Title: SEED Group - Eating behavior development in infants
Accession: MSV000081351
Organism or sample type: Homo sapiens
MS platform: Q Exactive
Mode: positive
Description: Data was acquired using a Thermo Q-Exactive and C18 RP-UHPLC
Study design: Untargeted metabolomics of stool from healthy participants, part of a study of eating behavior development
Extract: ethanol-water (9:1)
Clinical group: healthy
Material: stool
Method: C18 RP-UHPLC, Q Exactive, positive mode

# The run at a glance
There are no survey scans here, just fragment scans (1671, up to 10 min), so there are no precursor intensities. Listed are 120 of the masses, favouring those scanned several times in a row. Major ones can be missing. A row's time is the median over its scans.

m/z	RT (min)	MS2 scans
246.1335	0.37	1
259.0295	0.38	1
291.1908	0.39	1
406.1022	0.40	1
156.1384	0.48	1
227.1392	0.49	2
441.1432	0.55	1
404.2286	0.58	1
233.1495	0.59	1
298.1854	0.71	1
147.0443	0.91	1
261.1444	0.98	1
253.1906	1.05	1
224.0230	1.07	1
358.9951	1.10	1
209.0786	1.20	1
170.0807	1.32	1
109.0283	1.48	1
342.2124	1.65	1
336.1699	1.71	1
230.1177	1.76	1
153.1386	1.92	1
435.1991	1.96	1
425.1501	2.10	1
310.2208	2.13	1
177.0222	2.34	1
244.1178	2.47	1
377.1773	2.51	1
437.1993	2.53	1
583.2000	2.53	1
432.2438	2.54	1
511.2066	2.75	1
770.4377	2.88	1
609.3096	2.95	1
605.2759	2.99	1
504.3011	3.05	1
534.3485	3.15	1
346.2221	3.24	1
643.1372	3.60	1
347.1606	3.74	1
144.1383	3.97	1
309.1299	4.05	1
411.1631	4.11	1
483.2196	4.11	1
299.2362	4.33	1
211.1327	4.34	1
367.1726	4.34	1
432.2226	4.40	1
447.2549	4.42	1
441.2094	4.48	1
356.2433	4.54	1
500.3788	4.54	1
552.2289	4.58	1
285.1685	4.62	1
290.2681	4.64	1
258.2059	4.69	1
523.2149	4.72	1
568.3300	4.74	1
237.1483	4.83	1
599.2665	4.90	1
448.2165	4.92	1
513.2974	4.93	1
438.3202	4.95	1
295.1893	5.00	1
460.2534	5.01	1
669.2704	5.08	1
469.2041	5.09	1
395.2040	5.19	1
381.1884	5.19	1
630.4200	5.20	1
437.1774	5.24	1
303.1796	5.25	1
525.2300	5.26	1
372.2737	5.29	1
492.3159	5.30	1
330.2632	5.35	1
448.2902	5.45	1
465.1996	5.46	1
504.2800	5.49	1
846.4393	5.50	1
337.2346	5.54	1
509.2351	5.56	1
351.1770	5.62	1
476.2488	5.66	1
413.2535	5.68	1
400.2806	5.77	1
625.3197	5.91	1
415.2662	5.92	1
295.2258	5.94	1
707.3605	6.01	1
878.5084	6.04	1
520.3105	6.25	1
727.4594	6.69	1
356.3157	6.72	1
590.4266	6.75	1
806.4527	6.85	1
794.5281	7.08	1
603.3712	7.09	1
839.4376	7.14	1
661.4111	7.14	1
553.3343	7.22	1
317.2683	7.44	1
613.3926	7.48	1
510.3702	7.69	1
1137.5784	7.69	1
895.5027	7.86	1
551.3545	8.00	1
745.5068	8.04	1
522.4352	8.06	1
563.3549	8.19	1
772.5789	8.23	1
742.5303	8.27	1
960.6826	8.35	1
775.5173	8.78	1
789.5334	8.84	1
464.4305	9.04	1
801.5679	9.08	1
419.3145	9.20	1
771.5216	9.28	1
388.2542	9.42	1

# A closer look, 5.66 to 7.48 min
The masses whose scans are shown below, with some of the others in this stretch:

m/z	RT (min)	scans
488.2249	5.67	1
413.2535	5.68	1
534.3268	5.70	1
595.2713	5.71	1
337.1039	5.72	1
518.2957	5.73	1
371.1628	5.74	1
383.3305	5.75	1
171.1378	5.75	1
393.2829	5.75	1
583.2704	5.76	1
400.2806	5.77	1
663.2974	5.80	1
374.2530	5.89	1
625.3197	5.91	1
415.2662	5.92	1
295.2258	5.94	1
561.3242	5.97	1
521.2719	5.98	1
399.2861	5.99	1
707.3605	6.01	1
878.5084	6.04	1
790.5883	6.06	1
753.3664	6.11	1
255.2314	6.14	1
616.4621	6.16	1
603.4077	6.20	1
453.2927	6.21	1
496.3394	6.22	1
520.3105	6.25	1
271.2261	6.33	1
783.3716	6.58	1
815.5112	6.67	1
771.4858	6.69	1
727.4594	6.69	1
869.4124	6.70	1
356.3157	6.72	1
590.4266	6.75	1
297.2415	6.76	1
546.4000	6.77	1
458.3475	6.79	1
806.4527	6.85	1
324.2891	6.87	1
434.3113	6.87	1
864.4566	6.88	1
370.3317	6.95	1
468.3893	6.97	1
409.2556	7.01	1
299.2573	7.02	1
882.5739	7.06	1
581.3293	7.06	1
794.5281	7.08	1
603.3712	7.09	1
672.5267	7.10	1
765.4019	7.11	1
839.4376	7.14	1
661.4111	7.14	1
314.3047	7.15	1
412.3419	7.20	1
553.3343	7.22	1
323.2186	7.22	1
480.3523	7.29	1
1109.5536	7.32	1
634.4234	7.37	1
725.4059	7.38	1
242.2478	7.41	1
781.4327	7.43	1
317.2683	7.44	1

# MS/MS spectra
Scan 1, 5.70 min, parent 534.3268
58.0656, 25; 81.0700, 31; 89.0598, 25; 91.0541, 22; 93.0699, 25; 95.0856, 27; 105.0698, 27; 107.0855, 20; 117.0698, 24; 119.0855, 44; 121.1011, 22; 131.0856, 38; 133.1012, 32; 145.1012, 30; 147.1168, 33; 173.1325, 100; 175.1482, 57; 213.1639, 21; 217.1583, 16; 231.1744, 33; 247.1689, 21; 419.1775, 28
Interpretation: Tentative composition C26H48NO10+.
Annotated peaks: 81.0700 = C6H9+; 89.0598 = C4H9O2+; 91.0541 = C7H7+; 93.0699 = C7H9+; 95.0856 = C7H11+; 105.0698 = C8H9+; 107.0855 = C8H11+; 117.0698 = C9H9+; 119.0855 = C9H11+; 121.1011 = C9H13+; 131.0856 = C10H11+; 145.1012 = C11H13+; 147.1168 = C11H15+; 173.1325 = C13H17+; 175.1482 = C13H19+; 213.1639 = C16H21+; 217.1583 = C15H21O+; 231.1744 = C16H23O+; 247.1689 = C16H23O2+

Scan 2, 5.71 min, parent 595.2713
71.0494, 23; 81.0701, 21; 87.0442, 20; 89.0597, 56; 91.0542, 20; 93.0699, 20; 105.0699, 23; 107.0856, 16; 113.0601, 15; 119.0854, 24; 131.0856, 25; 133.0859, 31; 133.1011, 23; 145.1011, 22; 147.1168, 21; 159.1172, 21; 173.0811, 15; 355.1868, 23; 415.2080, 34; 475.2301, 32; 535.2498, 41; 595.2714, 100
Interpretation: Tentative composition C28H44NaO12+. Another ion of the same compound would help confirm this.
Annotated peaks: 71.0494 = C4H7O+; 81.0701 = C6H9+; 87.0442 = C4H7O2+; 89.0597 = C4H9O2+; 91.0542 = C7H7+; 93.0699 = C7H9+; 105.0699 = C8H9+; 107.0856 = C8H11+; 113.0601 = C6H9O2+; 119.0854 = C9H11+; 131.0856 = C10H11+; 145.1011 = C11H13+; 147.1168 = C11H15+; 159.1172 = C12H15+; 173.0811 = C8H13O4+; 355.1868 = C20H28NaO4+; 415.2080 = C22H32NaO6+ (loss of C6H12O6); 475.2301 = C24H36NaO8+ (loss of C4H8O4); 535.2498 = C26H40NaO10+ (loss of C2H4O2); 595.2714 = C28H44NaO12+ (precursor)

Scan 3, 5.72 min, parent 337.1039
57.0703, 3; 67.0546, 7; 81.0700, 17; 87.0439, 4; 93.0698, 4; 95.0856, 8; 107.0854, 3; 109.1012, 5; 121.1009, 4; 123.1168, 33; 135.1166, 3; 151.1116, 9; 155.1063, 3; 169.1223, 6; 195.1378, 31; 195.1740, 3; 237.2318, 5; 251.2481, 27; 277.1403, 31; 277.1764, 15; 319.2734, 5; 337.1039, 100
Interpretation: Composition C18H18NaO5+; not identified further. Another ion of the same compound would help confirm this.

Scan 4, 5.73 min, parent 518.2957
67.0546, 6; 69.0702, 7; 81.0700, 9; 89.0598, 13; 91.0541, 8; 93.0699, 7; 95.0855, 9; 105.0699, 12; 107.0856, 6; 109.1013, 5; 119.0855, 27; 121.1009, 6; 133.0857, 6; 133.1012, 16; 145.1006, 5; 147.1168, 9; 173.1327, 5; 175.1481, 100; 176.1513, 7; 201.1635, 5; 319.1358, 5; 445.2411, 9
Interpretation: Tentative formulas, best first: C25H44NO10+ 0.81. Top candidate: [M+NH4]+ of C25H40O10. Assuming C25H44NO10+: peaks explained: 445.2411 C22H37O9+, 201.1635 C15H21+, 175.1481 C13H19+, 173.1327 C13H17+, 147.1168 C11H15+, 145.1006 C11H13+, 121.1009 C9H13+, 119.0855 C9H11+, 109.1013 C8H13+, 107.0856 C8H11+, 105.0699 C8H9+, 95.0855 C7H11+, 93.0699 C7H9+, 91.0541 C7H7+, 89.0598 C4H9O2+, 81.0700 C6H9+, 69.0702 C5H9+, 67.0546 C5H7+. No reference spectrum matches.

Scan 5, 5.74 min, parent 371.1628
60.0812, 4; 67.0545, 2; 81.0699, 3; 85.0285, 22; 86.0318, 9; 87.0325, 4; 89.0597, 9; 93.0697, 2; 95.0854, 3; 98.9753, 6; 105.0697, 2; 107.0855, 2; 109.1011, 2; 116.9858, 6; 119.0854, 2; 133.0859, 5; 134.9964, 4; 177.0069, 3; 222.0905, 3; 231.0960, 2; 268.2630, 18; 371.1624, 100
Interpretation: Tentative composition C18H28O6P+. Possibly formed in the source.

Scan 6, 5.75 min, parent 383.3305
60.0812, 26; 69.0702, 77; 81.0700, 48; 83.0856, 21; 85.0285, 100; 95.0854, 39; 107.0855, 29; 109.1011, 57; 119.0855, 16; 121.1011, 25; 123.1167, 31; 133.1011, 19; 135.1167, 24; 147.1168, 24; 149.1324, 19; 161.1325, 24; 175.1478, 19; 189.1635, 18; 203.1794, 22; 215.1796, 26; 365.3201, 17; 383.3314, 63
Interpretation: Composition C27H43O+; not identified further. Class: Steroids and steroid derivatives.
Annotated peaks: 69.0702 = C5H9+; 81.0700 = C6H9+; 83.0856 = C6H11+; 95.0854 = C7H11+; 107.0855 = C8H11+; 109.1011 = C8H13+; 119.0855 = C9H11+; 121.1011 = C9H13+; 123.1167 = C9H15+; 135.1167 = C10H15+; 147.1168 = C11H15+; 149.1324 = C11H17+; 161.1325 = C12H17+; 175.1478 = C13H19+; 189.1635 = C14H21+ (loss of C13H22O); 203.1794 = C15H23+ (loss of C12H20O); 215.1796 = C16H23+ (loss of C11H20O); 365.3201 = C27H41+ (loss of H2O); 383.3314 = C27H43O+ (precursor)

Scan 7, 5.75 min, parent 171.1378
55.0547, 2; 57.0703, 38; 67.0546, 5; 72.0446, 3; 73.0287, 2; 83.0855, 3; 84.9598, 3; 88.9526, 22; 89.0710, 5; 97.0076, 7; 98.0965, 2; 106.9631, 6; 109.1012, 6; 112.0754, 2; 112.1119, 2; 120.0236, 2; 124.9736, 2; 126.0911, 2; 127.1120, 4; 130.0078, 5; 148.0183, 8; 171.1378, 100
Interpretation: [M+H-H2O]+ of C10H20O3; a weak lead is 2-hydroxyethyl octanoate, CCCCCCCC(=O)OCCO or something close to it.

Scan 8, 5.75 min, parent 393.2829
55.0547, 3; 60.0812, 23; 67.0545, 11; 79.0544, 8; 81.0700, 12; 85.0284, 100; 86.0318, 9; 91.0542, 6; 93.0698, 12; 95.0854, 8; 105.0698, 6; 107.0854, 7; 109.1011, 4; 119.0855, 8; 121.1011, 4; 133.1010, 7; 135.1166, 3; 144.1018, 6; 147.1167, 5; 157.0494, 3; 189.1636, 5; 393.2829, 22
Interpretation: Ion C20H41O7+, likely [M+H]+ of C20H40O7; structure open. A better scan would help confirm this.
Annotated peaks: 67.0545 = C5H7+; 79.0544 = C6H7+; 81.0700 = C6H9+; 85.0284 = C4H5O2+; 91.0542 = C7H7+; 93.0698 = C7H9+; 95.0854 = C7H11+; 105.0698 = C8H9+; 107.0854 = C8H11+; 109.1011 = C8H13+; 119.0855 = C9H11+; 121.1011 = C9H13+; 147.1167 = C11H15+; 189.1636 = C14H21+; 393.2829 = C20H41O7+ (precursor)
Chance of each structure for C20H40O7 [M+H]+: CCCCCCCCCC(=O)OCCOCCOCCOCCOCCO: 47%; not listed: 53%

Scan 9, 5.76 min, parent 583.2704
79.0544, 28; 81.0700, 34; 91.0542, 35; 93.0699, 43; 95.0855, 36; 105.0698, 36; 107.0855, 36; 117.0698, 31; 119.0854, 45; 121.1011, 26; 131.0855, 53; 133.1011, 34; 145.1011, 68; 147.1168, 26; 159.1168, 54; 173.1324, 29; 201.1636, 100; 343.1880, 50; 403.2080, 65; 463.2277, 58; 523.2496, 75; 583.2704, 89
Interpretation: Ion C27H44NaO12+, likely [M+Na]+ of C27H44O12; structure open. Another ion of the same compound would help confirm this.
Annotated peaks: 79.0544 = C6H7+; 81.0700 = C6H9+; 91.0542 = C7H7+; 93.0699 = C7H9+; 95.0855 = C7H11+; 105.0698 = C8H9+; 107.0855 = C8H11+; 117.0698 = C9H9+; 119.0854 = C9H11+; 121.1011 = C9H13+; 131.0855 = C10H11+; 145.1011 = C11H13+; 147.1168 = C11H15+; 159.1168 = C12H15+; 173.1324 = C13H17+; 201.1636 = C15H21+; 343.1880 = C19H28NaO4+; 403.2080 = C21H32NaO6+ (loss of C6H12O6); 523.2496 = C25H40NaO10+ (loss of C2H4O2); 583.2704 = C27H44NaO12+ (precursor)

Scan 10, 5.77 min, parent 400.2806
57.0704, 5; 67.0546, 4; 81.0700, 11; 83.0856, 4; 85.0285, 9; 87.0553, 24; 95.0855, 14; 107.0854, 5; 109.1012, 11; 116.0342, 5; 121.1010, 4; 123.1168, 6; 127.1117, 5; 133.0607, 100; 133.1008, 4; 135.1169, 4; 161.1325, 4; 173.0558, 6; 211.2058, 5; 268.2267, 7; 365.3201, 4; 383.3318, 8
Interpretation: [M+H]+ of C20H37N3O5; a weak lead is CCCCCCCCCCCCCC(=O)NCC(=O)NC(CC(N)=O)C(=O)O or something close to it. Class: Carboxylic acids and derivatives.
Annotated peaks: 57.0704 = C4H9+; 67.0546 = C5H7+; 81.0700 = C6H9+; 83.0856 = C6H11+; 85.0285 = C4H5O2+; 87.0553 = C3H7N2O+; 95.0855 = C7H11+; 107.0854 = C8H11+; 109.1012 = C8H13+; 116.0342 = C4H6NO3+; 121.1010 = C9H13+; 123.1168 = C9H15+; 127.1117 = C8H15O+; 133.0607 = C4H9N2O3+; 161.1325 = C12H17+; 173.0558 = C6H9N2O4+; 211.2058 = C14H27O+ (loss of C6H11N3O4); 268.2267 = C16H30NO2+ (loss of C4H8N2O3)

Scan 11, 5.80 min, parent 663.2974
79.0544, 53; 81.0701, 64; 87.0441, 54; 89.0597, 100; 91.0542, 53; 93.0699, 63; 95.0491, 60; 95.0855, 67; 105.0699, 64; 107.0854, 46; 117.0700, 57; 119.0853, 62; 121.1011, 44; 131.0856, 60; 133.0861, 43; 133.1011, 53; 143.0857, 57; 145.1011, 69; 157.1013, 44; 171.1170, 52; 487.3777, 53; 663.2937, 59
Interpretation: By mass alone: 171.1170 C13H15+, 157.1013 C12H13+, 145.1011 C11H13+, 143.0857 C11H11+, 131.0856 C10H11+, 121.1011 C9H13+, 119.0853 C9H11+, 117.0700 C9H9+, 107.0854 C8H11+, 105.0699 C8H9+, 95.0855 C7H11+, 95.0491 C6H7O+, 93.0699 C7H9+, 91.0542 C7H7+, 89.0597 C4H9O2+, 87.0441 C4H7O2+, 81.0701 C6H9+, 79.0544 C6H7+. Often a marker: 91.0542 (benzyl or tropylium), 89.0597 (polyethylene glycol unit); isomers are possible. Tentative formulas, best first: C29H47N2O15+ 0.25; C34H47O13+ 0.12; C32H48NaO13+ 0.10. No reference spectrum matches.

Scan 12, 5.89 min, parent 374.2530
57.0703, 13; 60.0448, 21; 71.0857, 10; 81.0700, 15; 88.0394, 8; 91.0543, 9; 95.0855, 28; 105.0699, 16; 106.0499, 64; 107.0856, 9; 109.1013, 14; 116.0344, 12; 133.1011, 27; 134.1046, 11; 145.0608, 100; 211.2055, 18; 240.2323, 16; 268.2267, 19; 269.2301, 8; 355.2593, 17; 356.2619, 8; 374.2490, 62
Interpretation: Tentative composition C19H36NO6+.
Annotated peaks: 57.0703 = C4H9+; 60.0448 = C2H6NO+; 71.0857 = C5H11+; 81.0700 = C6H9+; 88.0394 = C3H6NO2+; 91.0543 = C7H7+; 95.0855 = C7H11+; 105.0699 = C8H9+; 106.0499 = C3H8NO3+; 107.0856 = C8H11+; 109.1013 = C8H13+; 116.0344 = C4H6NO3+; 211.2055 = C14H27O+ (loss of C5H9NO5); 240.2323 = C15H30NO+ (loss of C4H6O5); 268.2267 = C16H30NO2+ (loss of C3H6O4)
Chance of each structure for C19H35NO6 [M+H]+: O=C(O)CCCCCCCCCCCCCCC(=O)NC(CO)C(=O)O (in silico): 21%; not listed: 79%

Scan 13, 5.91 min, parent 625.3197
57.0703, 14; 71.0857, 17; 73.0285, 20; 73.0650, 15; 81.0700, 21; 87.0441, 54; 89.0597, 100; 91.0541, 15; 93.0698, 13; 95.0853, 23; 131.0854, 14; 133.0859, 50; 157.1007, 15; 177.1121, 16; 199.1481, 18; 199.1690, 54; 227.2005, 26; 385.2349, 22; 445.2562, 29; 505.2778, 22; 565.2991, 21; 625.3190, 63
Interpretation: Precursor loses C2H4O2 to 565.2991, C6H12O6 to 445.2562. Tentative formulas, best first: C32H49O12+ 0.56. Top candidate: [M+H]+ of C32H48O12. Assuming C32H49O12+: assigned product ions: 565.2991 C30H45O10+, 505.2778 C28H41O8+, 445.2562 C26H37O6+, 227.2005 C14H27O2+, 199.1690 C12H23O2+, 199.1481 C15H19+, 177.1121 C8H17O4+, 157.1007 C12H13+, 131.0854 C10H11+, 95.0853 C7H11+, 93.0698 C7H9+, 91.0541 C7H7+, 89.0597 C4H9O2+, 87.0441 C4H7O2+, 81.0700 C6H9+, 73.0650 C4H9O+, 73.0285 C3H5O2+, 71.0857 C5H11+, 57.0703 C4H9+. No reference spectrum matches.

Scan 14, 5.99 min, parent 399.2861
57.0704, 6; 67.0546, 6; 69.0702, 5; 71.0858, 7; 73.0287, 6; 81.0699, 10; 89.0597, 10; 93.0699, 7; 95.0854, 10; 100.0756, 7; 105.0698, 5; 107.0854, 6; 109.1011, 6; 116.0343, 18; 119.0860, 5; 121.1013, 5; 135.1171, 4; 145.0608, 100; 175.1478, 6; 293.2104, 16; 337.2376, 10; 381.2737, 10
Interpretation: Tentative formulas, best first: C21H39N2O5+ 0.76. Top candidate: [M+H]+ of C21H38N2O5. Assuming C21H39N2O5+: assigned product ions: 381.2737 C21H37N2O4+, 337.2376 C20H33O4+, 293.2104 C18H29O3+, 175.1478 C13H19+, 145.0608 C5H9N2O3+, 135.1171 C10H15+, 121.1013 C9H13+, 119.0860 C9H11+, 116.0343 C4H6NO3+, 109.1011 C8H13+, 107.0854 C8H11+, 105.0698 C8H9+, 100.0756 C5H10NO+, 95.0854 C7H11+, 93.0699 C7H9+, 81.0699 C6H9+, 73.0287 C3H5O2+, 71.0858 C5H11+, 69.0702 C5H9+, 67.0546 C5H7+, 57.0704 C4H9+. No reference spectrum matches.

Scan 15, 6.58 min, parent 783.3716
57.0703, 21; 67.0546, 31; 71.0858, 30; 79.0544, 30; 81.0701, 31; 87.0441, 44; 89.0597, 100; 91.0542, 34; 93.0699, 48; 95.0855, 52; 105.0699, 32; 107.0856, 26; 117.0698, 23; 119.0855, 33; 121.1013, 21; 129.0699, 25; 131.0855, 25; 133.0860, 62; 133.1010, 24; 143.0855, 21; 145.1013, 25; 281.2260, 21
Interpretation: By mass alone: 145.1013 C11H13+, 143.0855 C11H11+, 131.0855 C10H11+, 129.0699 C10H9+, 121.1013 C9H13+, 119.0855 C9H11+, 117.0698 C9H9+, 107.0856 C8H11+, 105.0699 C8H9+, 95.0855 C7H11+, 93.0699 C7H9+, 91.0542 C7H7+, 89.0597 C4H9O2+, 87.0441 C4H7O2+, 81.0701 C6H9+, 79.0544 C6H7+, 71.0858 C5H11+, 67.0546 C5H7+, 57.0703 C4H9+. Often a marker: 91.0542 (benzyl or tropylium), 89.0597 (polyethylene glycol unit); isomers are possible. No confident formula. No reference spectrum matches.

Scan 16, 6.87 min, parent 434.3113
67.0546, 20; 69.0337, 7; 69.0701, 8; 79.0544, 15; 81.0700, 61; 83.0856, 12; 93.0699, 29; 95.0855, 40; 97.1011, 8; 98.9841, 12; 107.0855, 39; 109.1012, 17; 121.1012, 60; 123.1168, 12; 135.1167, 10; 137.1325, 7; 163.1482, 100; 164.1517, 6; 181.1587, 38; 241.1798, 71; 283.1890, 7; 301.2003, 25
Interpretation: Ion C22H44NO7+, likely [M+NH4]+ of C22H40O7; structure open.
Annotated peaks: 67.0546 = C5H7+; 69.0337 = C4H5O+; 69.0701 = C5H9+; 79.0544 = C6H7+; 81.0700 = C6H9+; 83.0856 = C6H11+; 93.0699 = C7H9+; 95.0855 = C7H11+; 97.1011 = C7H13+; 107.0855 = C8H11+; 109.1012 = C8H13+; 121.1012 = C9H13+; 123.1168 = C9H15+; 135.1167 = C10H15+; 137.1325 = C10H17+; 163.1482 = C12H19+; 181.1587 = C12H21O+; 241.1798 = C14H25O3+ (loss of C8H19NO4); 301.2003 = C16H29O5+ (loss of C6H15NO2)

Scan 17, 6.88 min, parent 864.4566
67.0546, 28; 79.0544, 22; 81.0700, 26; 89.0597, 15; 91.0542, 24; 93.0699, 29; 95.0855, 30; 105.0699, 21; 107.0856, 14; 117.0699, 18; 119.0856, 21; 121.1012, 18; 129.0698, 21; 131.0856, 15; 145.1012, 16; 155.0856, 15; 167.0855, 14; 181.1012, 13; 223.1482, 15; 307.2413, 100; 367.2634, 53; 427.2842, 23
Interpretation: By mass alone: 155.0856 C12H11+, 145.1012 C11H13+, 131.0856 C10H11+, 129.0698 C10H9+, 121.1012 C9H13+, 119.0856 C9H11+, 117.0699 C9H9+, 107.0856 C8H11+, 105.0699 C8H9+, 95.0855 C7H11+, 93.0699 C7H9+, 91.0542 C7H7+, 89.0597 C4H9O2+, 81.0700 C6H9+, 79.0544 C6H7+, 67.0546 C5H7+. Often a marker: 91.0542 (benzyl or tropylium), 89.0597 (polyethylene glycol unit); isomers are possible. No confident formula. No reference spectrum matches.

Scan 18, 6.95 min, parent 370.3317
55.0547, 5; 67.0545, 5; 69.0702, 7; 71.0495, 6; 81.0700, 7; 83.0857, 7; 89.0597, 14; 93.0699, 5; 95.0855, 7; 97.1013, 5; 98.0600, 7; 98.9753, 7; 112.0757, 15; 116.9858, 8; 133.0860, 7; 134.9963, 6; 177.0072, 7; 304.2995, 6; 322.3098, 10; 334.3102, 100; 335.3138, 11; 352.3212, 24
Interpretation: Ion C22H44NO3+, likely [M+H]+ of C22H43NO3; structure open.
Annotated peaks: 55.0547 = C4H7+; 67.0545 = C5H7+; 69.0702 = C5H9+; 71.0495 = C4H7O+; 81.0700 = C6H9+; 83.0857 = C6H11+; 93.0699 = C7H9+; 95.0855 = C7H11+; 97.1013 = C7H13+; 98.0600 = C5H8NO+; 112.0757 = C6H10NO+; 304.2995 = C21H38N+; 322.3098 = C21H40NO+ (loss of CH4O2); 334.3102 = C22H40NO+ (loss of 2 H2O); 352.3212 = C22H42NO2+ (loss of H2O)

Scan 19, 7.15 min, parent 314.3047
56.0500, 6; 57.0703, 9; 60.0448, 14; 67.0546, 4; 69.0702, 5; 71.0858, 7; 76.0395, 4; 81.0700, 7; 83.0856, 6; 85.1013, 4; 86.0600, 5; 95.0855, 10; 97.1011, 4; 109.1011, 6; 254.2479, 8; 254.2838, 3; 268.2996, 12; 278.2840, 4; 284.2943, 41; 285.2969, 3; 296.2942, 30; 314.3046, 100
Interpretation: Composition C19H40NO2+; not identified further.
Annotated peaks: 56.0500 = C3H6N+; 57.0703 = C4H9+; 60.0448 = C2H6NO+; 67.0546 = C5H7+; 69.0702 = C5H9+; 71.0858 = C5H11+; 76.0395 = C2H6NO2+; 81.0700 = C6H9+; 83.0856 = C6H11+; 85.1013 = C6H13+; 86.0600 = C4H8NO+; 95.0855 = C7H11+; 97.1011 = C7H13+; 109.1011 = C8H13+; 254.2479 = C16H32NO+ (loss of C3H8O); 254.2838 = C17H36N+ (loss of C2H4O2); 268.2996 = C18H38N+ (loss of CH2O2); 278.2840 = C19H36N+ (loss of 2 H2O); 284.2943 = C18H38NO+ (loss of CH2O); 296.2942 = C19H38NO+ (loss of H2O); 314.3046 = C19H40NO2+ (precursor)
Chance of each structure for C19H39NO2 [M+H]+: 2-amino-1-hydroxynonadecan-3-one, CCCCCCCCCCCCCCCCC(=O)C(N)CO: 10%; not listed: 90%

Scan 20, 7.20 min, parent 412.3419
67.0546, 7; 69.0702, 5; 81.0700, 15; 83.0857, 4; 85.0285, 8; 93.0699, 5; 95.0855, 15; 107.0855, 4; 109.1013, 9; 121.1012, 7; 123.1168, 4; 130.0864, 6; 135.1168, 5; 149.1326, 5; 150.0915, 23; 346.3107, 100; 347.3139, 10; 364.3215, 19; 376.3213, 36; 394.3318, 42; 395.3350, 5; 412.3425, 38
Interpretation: Composition C24H46NO4+; not identified further.
Annotated peaks: 67.0546 = C5H7+; 69.0702 = C5H9+; 81.0700 = C6H9+; 83.0857 = C6H11+; 85.0285 = C4H5O2+; 93.0699 = C7H9+; 95.0855 = C7H11+; 107.0855 = C8H11+; 109.1013 = C8H13+; 121.1012 = C9H13+; 123.1168 = C9H15+; 130.0864 = C6H12NO2+; 135.1168 = C10H15+; 149.1326 = C11H17+; 150.0915 = C9H12NO+; 346.3107 = C23H40NO+; 364.3215 = C23H42NO2+ (loss of CH4O2); 376.3213 = C24H42NO2+ (loss of 2 H2O); 394.3318 = C24H44NO3+ (loss of H2O); 412.3425 = C24H46NO4+ (precursor)

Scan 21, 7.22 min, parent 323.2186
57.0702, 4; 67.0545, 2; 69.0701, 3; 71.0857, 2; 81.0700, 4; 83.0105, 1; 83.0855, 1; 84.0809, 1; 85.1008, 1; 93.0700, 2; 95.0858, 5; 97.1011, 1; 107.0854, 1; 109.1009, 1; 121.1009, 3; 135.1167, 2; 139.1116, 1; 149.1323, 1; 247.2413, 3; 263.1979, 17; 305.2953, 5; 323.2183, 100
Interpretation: Ion C17H32NaO4+, likely [M+Na]+ of C17H32O4; structure open.
Annotated peaks: 57.0702 = C4H9+; 67.0545 = C5H7+; 69.0701 = C5H9+; 71.0857 = C5H11+; 81.0700 = C6H9+; 83.0105 = C2H4NaO2+; 83.0855 = C6H11+; 85.1008 = C6H13+; 93.0700 = C7H9+; 95.0858 = C7H11+; 97.1011 = C7H13+; 107.0854 = C8H11+; 109.1009 = C8H13+; 121.1009 = C9H13+; 135.1167 = C10H15+; 139.1116 = C9H15O+ (loss of C8H17NaO3); 149.1323 = C11H17+; 263.1979 = C15H28NaO2+ (loss of C2H4O2); 323.2183 = C17H32NaO4+ (precursor)

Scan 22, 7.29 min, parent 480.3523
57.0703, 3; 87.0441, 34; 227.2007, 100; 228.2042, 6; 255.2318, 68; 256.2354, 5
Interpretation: Ion C24H50NO8+, likely [M+NH4]+ of C24H46O8; structure open. Class: Fatty Acyls.
Annotated peaks: 87.0441 = C4H7O2+; 227.2007 = C14H27O2+; 255.2318 = C16H31O2+
Chance of each structure for C24H46O8 [M+NH4]+: CCCCCCCCCCCC(=O)OCCOCCOCCOCCOCCOC(C)=O: 44%; CCCCCCCCCCCC(=O)OCCOCCOCCOCCOCCC(=O)OC: 15%; CCCCCCCCCCCCCC(=O)OCCOCCOCCOCCOCC(=O)O (in silico): 3%; not listed: 38%

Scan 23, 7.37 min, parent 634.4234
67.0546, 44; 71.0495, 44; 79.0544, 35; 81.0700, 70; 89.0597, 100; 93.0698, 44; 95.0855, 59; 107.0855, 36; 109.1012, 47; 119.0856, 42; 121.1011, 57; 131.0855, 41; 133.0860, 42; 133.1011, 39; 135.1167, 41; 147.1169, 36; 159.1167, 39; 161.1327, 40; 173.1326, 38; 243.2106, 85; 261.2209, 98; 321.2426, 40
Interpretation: By mass alone: 173.1326 C13H17+, 161.1327 C12H17+, 159.1167 C12H15+, 147.1169 C11H15+, 135.1167 C10H15+, 131.0855 C10H11+, 121.1011 C9H13+, 119.0856 C9H11+, 109.1012 C8H13+, 107.0855 C8H11+, 95.0855 C7H11+, 93.0698 C7H9+, 89.0597 C4H9O2+, 81.0700 C6H9+, 79.0544 C6H7+, 71.0495 C4H7O+, 67.0546 C5H7+. Often a marker: 89.0597 (polyethylene glycol unit); isomers are possible. No confident formula. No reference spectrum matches.

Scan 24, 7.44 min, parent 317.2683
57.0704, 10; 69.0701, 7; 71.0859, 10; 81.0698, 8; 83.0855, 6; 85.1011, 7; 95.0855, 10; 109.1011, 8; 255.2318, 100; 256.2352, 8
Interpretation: Ion C18H37O4+, likely [M+H]+ of C18H36O4; structure open.
Annotated peaks: 57.0704 = C4H9+; 69.0701 = C5H9+; 71.0859 = C5H11+; 81.0698 = C6H9+; 83.0855 = C6H11+; 85.1011 = C6H13+; 95.0855 = C7H11+; 109.1011 = C8H13+; 255.2318 = C16H31O2+ (loss of C2H6O2)
Chance of each structure for C18H36O4 [M+H]+: 2-(2-hydroxyethoxy)ethyl tetradecanoate, CCCCCCCCCCCCCC(=O)OCCOCCO: 26%; not listed: 74%

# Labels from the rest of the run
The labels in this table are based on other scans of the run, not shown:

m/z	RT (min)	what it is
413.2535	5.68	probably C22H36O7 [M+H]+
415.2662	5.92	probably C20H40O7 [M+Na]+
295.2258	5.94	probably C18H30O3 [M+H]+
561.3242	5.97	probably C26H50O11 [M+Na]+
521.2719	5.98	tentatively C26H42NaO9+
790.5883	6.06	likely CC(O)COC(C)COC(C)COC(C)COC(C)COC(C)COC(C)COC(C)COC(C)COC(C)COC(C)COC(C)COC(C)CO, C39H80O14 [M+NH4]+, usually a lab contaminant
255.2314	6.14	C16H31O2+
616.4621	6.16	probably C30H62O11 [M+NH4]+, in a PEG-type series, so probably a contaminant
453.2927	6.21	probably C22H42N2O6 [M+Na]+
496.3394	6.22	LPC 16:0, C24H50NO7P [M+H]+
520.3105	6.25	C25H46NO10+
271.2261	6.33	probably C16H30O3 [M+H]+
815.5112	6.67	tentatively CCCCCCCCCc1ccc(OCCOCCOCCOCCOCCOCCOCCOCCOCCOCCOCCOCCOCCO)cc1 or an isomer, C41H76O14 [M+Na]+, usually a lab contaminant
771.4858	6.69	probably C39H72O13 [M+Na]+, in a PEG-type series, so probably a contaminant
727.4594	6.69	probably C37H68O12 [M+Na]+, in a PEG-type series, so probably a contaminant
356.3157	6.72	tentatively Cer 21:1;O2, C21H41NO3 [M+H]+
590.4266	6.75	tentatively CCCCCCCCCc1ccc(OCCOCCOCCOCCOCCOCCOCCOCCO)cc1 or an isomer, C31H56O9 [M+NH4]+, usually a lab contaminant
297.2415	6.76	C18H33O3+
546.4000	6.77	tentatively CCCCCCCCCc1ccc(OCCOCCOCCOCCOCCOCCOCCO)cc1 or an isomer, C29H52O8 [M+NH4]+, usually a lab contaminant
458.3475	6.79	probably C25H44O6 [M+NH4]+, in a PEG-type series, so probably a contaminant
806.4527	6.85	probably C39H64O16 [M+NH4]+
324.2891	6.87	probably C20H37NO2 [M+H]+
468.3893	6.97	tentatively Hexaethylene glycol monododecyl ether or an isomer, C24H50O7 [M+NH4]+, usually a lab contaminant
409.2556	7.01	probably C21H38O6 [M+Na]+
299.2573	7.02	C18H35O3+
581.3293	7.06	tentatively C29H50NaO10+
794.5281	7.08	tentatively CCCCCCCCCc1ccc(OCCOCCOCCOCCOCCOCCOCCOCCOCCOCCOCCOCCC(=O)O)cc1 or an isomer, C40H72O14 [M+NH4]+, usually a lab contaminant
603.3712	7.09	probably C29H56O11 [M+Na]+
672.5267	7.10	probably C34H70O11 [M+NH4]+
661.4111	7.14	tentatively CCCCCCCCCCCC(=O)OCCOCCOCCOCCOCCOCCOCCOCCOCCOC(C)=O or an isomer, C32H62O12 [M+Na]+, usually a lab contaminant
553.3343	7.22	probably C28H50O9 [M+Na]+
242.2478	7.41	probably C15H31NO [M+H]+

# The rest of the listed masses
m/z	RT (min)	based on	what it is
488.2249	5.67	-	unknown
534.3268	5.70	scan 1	tentatively C26H48NO10+
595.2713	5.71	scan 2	tentatively C28H44NaO12+
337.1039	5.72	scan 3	probably C18H18NaO5+
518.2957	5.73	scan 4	unknown
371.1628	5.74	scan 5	tentatively C18H28O6P+
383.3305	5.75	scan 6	C27H43O+
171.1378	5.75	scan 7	tentatively 2-hydroxyethyl octanoate or an isomer, C10H20O3 [M+H-H2O]+
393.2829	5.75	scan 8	probably C20H40O7 [M+H]+
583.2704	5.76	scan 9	probably C27H44O12 [M+Na]+
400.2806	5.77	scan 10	tentatively CCCCCCCCCCCCCC(=O)NCC(=O)NC(CC(N)=O)C(=O)O or an isomer, C20H37N3O5 [M+H]+
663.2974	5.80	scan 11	unknown
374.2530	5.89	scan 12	tentatively C19H36NO6+
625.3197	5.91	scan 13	unknown
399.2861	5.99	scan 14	unknown
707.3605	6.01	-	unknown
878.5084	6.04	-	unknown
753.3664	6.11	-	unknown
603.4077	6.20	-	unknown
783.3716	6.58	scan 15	unknown
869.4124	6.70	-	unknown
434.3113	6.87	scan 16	probably C22H40O7 [M+NH4]+
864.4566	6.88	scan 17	unknown
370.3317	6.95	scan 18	probably C22H43NO3 [M+H]+
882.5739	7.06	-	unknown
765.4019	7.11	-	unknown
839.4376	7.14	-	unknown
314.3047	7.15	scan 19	C19H40NO2+
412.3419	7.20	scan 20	C24H46NO4+
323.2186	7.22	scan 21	probably C17H32O4 [M+Na]+
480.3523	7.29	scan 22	probably C24H46O8 [M+NH4]+
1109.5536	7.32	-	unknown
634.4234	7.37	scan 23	unknown
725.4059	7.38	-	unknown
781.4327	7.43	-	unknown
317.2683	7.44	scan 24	probably C18H36O4 [M+H]+